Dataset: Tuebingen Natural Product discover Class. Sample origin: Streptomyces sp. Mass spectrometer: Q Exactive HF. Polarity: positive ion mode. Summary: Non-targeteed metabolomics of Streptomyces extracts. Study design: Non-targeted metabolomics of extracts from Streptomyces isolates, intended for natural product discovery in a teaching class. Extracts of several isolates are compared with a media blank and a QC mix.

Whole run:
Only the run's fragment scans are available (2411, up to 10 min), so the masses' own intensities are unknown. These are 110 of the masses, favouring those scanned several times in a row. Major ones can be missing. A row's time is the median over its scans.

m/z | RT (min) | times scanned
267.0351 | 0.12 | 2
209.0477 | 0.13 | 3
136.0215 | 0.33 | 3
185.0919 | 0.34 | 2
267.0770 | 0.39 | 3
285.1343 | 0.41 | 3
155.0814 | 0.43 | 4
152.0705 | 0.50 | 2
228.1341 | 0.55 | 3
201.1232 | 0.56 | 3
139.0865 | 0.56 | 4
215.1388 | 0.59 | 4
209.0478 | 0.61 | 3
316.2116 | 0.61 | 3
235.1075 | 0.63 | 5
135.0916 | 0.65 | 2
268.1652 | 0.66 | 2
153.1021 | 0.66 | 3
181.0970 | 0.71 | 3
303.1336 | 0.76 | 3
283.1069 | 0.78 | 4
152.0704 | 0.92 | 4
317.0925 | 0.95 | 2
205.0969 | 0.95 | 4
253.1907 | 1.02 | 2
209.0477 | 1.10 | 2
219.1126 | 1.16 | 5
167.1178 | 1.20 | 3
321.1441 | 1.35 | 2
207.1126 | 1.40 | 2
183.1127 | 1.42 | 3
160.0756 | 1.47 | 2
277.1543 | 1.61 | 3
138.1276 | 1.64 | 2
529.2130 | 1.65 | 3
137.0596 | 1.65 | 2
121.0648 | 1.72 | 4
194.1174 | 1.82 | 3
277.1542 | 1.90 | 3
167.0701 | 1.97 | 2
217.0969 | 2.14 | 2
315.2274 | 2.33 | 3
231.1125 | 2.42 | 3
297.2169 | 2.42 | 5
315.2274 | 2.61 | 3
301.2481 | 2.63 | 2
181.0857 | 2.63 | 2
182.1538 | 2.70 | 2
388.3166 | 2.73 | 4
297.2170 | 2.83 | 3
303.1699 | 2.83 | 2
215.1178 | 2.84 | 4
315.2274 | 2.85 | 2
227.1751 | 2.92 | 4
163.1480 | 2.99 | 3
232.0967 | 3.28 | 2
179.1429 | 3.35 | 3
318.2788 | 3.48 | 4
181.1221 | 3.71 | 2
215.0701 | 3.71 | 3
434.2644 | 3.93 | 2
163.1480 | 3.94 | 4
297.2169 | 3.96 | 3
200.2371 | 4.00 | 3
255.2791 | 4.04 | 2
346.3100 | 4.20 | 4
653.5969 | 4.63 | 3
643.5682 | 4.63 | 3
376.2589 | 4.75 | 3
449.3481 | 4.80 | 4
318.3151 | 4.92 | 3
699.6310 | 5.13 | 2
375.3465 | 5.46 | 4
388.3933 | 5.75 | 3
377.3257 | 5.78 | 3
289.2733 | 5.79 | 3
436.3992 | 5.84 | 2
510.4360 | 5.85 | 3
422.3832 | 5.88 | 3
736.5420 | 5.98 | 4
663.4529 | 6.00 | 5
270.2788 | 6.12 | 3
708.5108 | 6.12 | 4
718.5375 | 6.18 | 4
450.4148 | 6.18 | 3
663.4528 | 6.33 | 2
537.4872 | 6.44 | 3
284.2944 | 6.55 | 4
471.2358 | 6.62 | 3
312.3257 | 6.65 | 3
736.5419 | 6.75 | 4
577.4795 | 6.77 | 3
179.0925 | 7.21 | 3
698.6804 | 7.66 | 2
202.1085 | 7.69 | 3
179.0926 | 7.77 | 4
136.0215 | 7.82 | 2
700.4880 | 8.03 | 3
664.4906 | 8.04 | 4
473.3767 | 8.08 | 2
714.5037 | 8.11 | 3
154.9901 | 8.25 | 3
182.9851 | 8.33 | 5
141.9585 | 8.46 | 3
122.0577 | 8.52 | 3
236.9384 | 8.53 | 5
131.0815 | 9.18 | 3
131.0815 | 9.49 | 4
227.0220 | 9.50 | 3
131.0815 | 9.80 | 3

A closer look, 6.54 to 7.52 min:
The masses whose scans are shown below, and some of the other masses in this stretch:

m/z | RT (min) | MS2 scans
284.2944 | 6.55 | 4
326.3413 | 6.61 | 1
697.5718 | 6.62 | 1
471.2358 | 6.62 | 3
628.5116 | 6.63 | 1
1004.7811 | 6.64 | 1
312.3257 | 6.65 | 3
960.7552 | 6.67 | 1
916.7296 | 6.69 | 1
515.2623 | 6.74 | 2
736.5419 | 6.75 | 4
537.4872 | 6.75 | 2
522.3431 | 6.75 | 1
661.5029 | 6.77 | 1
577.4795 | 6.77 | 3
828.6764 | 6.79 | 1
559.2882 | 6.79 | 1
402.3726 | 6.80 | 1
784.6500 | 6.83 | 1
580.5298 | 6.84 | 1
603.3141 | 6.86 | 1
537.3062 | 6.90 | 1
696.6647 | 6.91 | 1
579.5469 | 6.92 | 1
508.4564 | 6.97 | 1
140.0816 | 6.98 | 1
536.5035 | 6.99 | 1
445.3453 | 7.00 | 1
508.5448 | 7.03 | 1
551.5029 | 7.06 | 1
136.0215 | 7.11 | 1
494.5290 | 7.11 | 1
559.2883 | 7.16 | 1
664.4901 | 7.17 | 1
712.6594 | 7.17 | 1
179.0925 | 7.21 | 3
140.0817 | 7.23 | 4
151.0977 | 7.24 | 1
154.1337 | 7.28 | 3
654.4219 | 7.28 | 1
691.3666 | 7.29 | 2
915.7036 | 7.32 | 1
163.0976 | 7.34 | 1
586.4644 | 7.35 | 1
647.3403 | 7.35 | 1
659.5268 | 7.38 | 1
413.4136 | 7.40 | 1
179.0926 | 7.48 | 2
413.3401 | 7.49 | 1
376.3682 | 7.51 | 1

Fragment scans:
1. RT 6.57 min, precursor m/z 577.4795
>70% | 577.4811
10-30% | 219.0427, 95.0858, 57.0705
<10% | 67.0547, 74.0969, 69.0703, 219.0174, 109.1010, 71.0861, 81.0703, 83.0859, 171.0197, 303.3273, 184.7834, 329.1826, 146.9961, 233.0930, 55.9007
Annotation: By mass alone: 109.1010 C8H13+, 95.0858 C7H11+, 83.0859 C6H11+, 81.0703 C6H9+, 74.0969 C4H12N+, 69.0703 C5H9+, 67.0547 C5H7+.

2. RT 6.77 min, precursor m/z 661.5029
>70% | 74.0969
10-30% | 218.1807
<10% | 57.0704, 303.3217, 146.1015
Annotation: By mass alone: 74.0969 C4H12N+, 57.0704 C4H9+.

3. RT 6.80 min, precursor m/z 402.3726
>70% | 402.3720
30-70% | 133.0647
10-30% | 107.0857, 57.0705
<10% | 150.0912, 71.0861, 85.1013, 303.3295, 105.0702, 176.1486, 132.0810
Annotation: Ion C27H48NO+, likely [M+H]+ of C27H47NO; structure open. Likely class: Benzene and substituted derivatives.
Annotated peaks:
m/z 57.0705 C4H9+
m/z 71.0861 C5H11+
m/z 85.1013 C6H13+
m/z 105.0702 C8H9+
m/z 107.0857 C8H11+
m/z 133.0647 C9H9O+
m/z 150.0912 C9H12NO+
m/z 402.3720 precursor
Candidates for C27H47NO [M+H]+, with the chance of each:
2,3-dimethyl-N-octadecylbenzamide, CCCCCCCCCCCCCCCCCCNC(=O)c1cccc(C)c1C (0.35)
CCCCCCCCCCCCCCCCCCNC(=O)c1cc(C)cc(C)c1 (in silico) (0.05)
CCCCCCCCCCCCCCCCCCNC(=O)c1ccc(C)cc1C (in silico) (0.04)
other (0.56)

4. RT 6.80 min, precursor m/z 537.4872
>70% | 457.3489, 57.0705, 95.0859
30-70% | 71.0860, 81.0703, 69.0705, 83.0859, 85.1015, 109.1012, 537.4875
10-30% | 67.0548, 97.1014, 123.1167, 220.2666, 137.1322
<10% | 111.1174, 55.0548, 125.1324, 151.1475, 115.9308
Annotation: Ion formula C34H65O4+; adduct and structure open. Likely class: Glycerolipids.
Annotated peaks:
m/z 55.0548 C4H7+
m/z 57.0705 C4H9+
m/z 67.0548 C5H7+
m/z 69.0705 C5H9+
m/z 71.0860 C5H11+
m/z 81.0703 C6H9+
m/z 83.0859 C6H11+
m/z 85.1015 C6H13+
m/z 95.0859 C7H11+
m/z 97.1014 C7H13+
m/z 109.1012 C8H13+
m/z 111.1174 C8H15+
m/z 123.1167 C9H15+
m/z 125.1324 C9H17+
m/z 137.1322 C10H17+
m/z 151.1475 C11H19+
m/z 537.4875 precursor

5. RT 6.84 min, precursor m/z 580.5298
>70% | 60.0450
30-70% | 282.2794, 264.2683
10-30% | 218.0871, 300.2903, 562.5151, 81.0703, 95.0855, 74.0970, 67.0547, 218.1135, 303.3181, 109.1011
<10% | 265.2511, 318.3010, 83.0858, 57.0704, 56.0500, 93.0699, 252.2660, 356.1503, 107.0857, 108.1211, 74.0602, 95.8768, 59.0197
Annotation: Ion C36H70NO4+, likely [M+H]+ of C36H69NO4; structure open.
Annotated peaks:
m/z 56.0500 C3H6N+
m/z 57.0704 C4H9+
m/z 60.0450 C2H6NO+
m/z 67.0547 C5H7+
m/z 74.0602 C3H8NO+
m/z 74.0970 C4H12N+
m/z 81.0703 C6H9+
m/z 83.0858 C6H11+
m/z 93.0699 C7H9+
m/z 95.0855 C7H11+
m/z 107.0857 C8H11+
m/z 109.1011 C8H13+
m/z 264.2683 C18H34N+
m/z 282.2794 C18H36NO+
m/z 300.2903 C18H38NO2+
m/z 318.3010 C18H40NO3+

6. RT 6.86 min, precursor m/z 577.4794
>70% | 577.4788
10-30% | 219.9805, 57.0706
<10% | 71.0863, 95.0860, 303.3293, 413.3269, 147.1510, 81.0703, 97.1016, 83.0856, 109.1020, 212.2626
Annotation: By mass alone: 97.1016 C7H13+, 95.0860 C7H11+, 83.0856 C6H11+, 81.0703 C6H9+.

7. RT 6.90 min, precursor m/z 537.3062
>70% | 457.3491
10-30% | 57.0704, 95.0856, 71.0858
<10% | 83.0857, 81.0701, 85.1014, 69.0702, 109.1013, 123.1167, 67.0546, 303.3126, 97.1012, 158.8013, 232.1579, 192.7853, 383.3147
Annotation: Best ion formula, uncertain: C24H50NaO9S+. This spectrum alone may not be enough to confirm it.
Annotated peaks:
m/z 57.0704 C4H9+
m/z 67.0546 C5H7+
m/z 69.0702 C5H9+
m/z 71.0858 C5H11+
m/z 81.0701 C6H9+
m/z 83.0857 C6H11+
m/z 85.1014 C6H13+
m/z 95.0856 C7H11+
m/z 109.1013 C8H13+
m/z 123.1167 C9H15+
m/z 457.3491 C24H50NaO6+
Candidates for C24H50O9S [M+Na]+, with the chance of each:
CCCCCCCCCCCCCCOCCOCCOCCOCCOCCOS(=O)(=O)O (0.44)
other (0.56)

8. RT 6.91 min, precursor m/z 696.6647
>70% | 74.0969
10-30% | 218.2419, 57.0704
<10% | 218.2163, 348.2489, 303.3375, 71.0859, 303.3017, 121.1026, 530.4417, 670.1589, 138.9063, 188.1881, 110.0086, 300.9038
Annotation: Best ion formula, uncertain: C47H86NO2+.
Annotated peaks:
m/z 57.0704 C4H9+
m/z 71.0859 C5H11+

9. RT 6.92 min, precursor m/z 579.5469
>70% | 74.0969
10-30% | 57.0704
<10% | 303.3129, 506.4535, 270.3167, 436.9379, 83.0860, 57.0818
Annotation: By mass alone: 74.0969 C4H12N+. Tentative formulas, best first: C36H71N2O3+ 0.13.

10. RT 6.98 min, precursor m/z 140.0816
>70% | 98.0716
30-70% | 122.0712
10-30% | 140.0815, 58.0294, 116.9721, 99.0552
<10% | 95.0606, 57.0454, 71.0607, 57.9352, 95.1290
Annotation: Ion C6H10N3O+, likely [M+H]+ of C6H9N3O; structure open. Likely class: Organonitrogen compounds.
Annotated peaks:
m/z 57.0454 C2H5N2+
m/z 58.0294 C2H4NO+
m/z 71.0607 C3H7N2+
m/z 95.0606 C5H7N2+
m/z 98.0716 C4H8N3+
m/z 99.0552 C4H7N2O+
m/z 122.0712 C6H8N3+
m/z 140.0815 precursor
Candidates for C6H9N3O [M+H]+, with the chance of each:
N-(1-methylpyrazol-4-yl)acetamide, CC(=O)Nc1cnn(C)c1 (0.05)
N-(2-methyl-1H-imidazol-5-yl)acetamide, CC(=O)Nc1cnc(C)[nH]1 (0.05)
other (0.90)

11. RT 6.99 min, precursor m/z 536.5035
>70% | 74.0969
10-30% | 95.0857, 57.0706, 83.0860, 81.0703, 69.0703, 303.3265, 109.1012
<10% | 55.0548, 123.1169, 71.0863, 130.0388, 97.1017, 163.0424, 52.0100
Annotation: Best ion formula, uncertain: C34H66NO3+.
Annotated peaks:
m/z 55.0548 C4H7+
m/z 57.0706 C4H9+
m/z 69.0703 C5H9+
m/z 71.0863 C5H11+
m/z 74.0969 C4H12N+
m/z 81.0703 C6H9+
m/z 83.0860 C6H11+
m/z 95.0857 C7H11+
m/z 109.1012 C8H13+
m/z 123.1169 C9H15+

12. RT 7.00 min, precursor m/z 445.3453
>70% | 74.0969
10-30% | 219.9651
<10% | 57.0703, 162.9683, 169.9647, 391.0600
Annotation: By mass alone: 74.0969 C4H12N+, 57.0703 C4H9+. Tentative formulas, best first: C24H49N2O3S+ 0.16.

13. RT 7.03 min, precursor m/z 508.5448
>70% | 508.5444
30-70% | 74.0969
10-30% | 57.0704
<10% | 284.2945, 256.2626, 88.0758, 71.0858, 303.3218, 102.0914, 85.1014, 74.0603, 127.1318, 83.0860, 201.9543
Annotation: Ion C34H70NO+, likely [M+H]+ of C34H69NO; structure open. Likely class: Fatty Acyls.
Annotated peaks:
m/z 57.0704 C4H9+
m/z 71.0858 C5H11+
m/z 74.0969 C4H12N+
m/z 88.0758 C4H10NO+
m/z 256.2626 C16H34NO+
m/z 284.2945 C18H38NO+
m/z 508.5444 precursor
Candidates for C34H69NO [M+H]+, with the chance of each:
N-octadecylhexadecanamide, CCCCCCCCCCCCCCCCCCNC(=O)CCCCCCCCCCCCCCC (0.09)
CCCCCCCCCCCCCCCCCCCCCCCCCCCCCC(=O)N(CC)CC (in silico) (0.03)
other (0.88)

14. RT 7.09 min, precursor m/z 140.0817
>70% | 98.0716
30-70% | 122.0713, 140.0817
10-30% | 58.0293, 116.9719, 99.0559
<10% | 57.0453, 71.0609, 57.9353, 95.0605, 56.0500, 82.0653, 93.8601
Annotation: Ion C6H10N3O+, likely [M+H]+ of C6H9N3O; structure open.
Annotated peaks:
m/z 57.0453 C2H5N2+
m/z 58.0293 C2H4NO+
m/z 71.0609 C3H7N2+
m/z 98.0716 C4H8N3+
m/z 99.0559 C4H7N2O+
m/z 122.0713 C6H8N3+
m/z 140.0817 precursor

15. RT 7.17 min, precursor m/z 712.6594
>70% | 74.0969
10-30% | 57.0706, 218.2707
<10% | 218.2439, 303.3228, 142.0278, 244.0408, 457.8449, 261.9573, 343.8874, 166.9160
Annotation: By mass alone: 74.0969 C4H12N+. Tentative formulas, best first: C47H86NO3+ 0.34.

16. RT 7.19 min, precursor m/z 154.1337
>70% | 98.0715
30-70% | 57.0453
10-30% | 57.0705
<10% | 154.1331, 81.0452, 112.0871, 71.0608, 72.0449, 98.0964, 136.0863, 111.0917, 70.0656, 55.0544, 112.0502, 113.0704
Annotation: Ion C8H16N3+, likely [M+H]+ of C8H15N3; structure open.
Annotated peaks:
m/z 57.0453 C2H5N2+
m/z 57.0705 C4H9+
m/z 71.0608 C3H7N2+
m/z 81.0452 C4H5N2+
m/z 98.0715 C4H8N3+
m/z 112.0871 C5H10N3+
m/z 154.1331 precursor

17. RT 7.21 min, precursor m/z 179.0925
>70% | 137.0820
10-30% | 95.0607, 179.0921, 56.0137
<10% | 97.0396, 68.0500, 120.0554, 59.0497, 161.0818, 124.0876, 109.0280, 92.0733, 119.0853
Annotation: Ion C8H11N4O+, likely [M+H]+ of C8H10N4O; structure open.
Annotated peaks:
m/z 56.0137 C2H2NO+
m/z 59.0497 C3H7O+
m/z 68.0500 C4H6N+
m/z 95.0607 C5H7N2+
m/z 97.0396 C4H5N2O+
m/z 120.0554 C6H6N3+
m/z 137.0820 C6H9N4+
m/z 179.0921 precursor

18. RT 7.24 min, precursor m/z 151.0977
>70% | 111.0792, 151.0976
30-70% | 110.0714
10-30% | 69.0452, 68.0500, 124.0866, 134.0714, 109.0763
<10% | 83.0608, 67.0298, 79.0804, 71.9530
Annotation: Ion formula C7H11N4+; adduct and structure open.
Annotated peaks:
m/z 67.0298 C3H3N2+
m/z 68.0500 C4H6N+
m/z 69.0452 C3H5N2+
m/z 83.0608 C4H7N2+
m/z 109.0763 C6H9N2+
m/z 110.0714 C5H8N3+
m/z 124.0866 C6H10N3+
m/z 134.0714 C7H8N3+
m/z 151.0976 precursor

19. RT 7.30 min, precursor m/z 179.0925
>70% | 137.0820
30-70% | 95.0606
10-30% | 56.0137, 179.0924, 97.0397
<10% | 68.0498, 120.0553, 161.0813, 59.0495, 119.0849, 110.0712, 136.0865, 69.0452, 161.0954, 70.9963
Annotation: Ion formula C8H11N4O+; adduct and structure open.
Annotated peaks:
m/z 56.0137 C2H2NO+
m/z 59.0495 C3H7O+
m/z 68.0498 C4H6N+
m/z 95.0606 C5H7N2+
m/z 97.0397 C4H5N2O+
m/z 120.0553 C6H6N3+
m/z 137.0820 C6H9N4+
m/z 161.0813 C8H9N4+
m/z 179.0924 precursor

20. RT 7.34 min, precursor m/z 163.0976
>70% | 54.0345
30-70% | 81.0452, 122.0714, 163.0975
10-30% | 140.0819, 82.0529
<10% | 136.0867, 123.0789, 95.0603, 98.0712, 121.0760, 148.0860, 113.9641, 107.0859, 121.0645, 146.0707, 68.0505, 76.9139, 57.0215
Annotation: Ion formula C8H11N4+; adduct and structure open.
Annotated peaks:
m/z 54.0345 C3H4N+
m/z 81.0452 C4H5N2+
m/z 95.0603 C5H7N2+
m/z 122.0714 C6H8N3+
m/z 136.0867 C7H10N3+
m/z 163.0975 precursor

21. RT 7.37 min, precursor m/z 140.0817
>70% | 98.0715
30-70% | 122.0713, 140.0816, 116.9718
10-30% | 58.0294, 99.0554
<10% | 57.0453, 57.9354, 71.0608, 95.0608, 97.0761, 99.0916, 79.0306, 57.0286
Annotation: Ion C6H10N3O+, likely [M+H]+ of C6H9N3O; structure open.
Annotated peaks:
m/z 57.0453 C2H5N2+
m/z 58.0294 C2H4NO+
m/z 71.0608 C3H7N2+
m/z 98.0715 C4H8N3+
m/z 99.0554 C4H7N2O+
m/z 122.0713 C6H8N3+
m/z 140.0816 precursor

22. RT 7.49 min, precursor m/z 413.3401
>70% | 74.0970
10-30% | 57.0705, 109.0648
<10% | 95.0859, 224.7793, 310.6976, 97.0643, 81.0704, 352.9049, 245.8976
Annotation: By mass alone: 109.0648 C7H9O+, 95.0859 C7H11+, 81.0704 C6H9+.

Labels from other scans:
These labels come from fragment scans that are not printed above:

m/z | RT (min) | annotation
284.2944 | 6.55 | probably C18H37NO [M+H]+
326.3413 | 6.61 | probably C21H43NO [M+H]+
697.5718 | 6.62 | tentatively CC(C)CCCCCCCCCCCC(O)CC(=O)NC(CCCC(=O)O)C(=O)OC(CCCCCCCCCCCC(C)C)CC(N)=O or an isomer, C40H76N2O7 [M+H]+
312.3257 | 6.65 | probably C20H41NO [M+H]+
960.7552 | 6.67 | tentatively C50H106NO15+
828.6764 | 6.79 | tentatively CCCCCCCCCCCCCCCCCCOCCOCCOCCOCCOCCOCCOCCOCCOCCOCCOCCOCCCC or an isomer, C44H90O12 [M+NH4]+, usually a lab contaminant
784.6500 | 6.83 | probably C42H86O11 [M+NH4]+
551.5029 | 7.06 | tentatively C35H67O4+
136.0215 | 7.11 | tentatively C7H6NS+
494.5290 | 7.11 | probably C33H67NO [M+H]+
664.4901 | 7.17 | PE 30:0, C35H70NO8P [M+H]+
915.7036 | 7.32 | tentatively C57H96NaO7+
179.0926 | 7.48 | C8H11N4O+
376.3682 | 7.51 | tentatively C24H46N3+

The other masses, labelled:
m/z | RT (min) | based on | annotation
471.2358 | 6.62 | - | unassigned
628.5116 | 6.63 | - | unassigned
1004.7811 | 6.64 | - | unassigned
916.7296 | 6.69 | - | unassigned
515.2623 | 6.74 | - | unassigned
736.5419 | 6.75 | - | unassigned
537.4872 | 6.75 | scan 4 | C34H65O4+
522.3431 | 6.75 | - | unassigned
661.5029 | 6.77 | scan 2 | unassigned
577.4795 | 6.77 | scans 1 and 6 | unassigned
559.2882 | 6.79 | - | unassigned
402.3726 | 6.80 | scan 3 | probably C27H47NO [M+H]+
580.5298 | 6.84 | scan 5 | probably C36H69NO4 [M+H]+
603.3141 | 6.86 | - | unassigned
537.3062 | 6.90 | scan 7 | tentatively C24H50NaO9S+
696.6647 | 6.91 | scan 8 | tentatively C47H86NO2+
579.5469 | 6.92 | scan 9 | unassigned
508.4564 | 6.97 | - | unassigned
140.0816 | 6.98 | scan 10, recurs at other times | probably C6H9N3O [M+H]+ (perhaps background, or a peak's tail)
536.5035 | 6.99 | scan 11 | tentatively C34H66NO3+
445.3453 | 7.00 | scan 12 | unassigned
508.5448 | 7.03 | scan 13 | probably C34H69NO [M+H]+
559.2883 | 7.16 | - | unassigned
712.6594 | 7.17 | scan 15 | unassigned
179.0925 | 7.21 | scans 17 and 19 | probably C8H10N4O [M+H]+
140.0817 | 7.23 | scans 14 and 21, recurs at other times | probably C6H9N3O [M+H]+ (perhaps background, or a peak's tail)
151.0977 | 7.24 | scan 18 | C7H11N4+
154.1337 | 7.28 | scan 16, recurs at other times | probably C8H15N3 [M+H]+ (perhaps background, or a peak's tail)
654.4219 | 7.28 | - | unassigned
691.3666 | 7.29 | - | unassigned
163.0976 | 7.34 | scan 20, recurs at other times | C8H11N4+ (perhaps background, or a peak's tail)
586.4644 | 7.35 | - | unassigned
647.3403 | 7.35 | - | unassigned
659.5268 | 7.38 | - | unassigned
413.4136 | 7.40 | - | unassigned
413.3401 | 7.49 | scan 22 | unassigned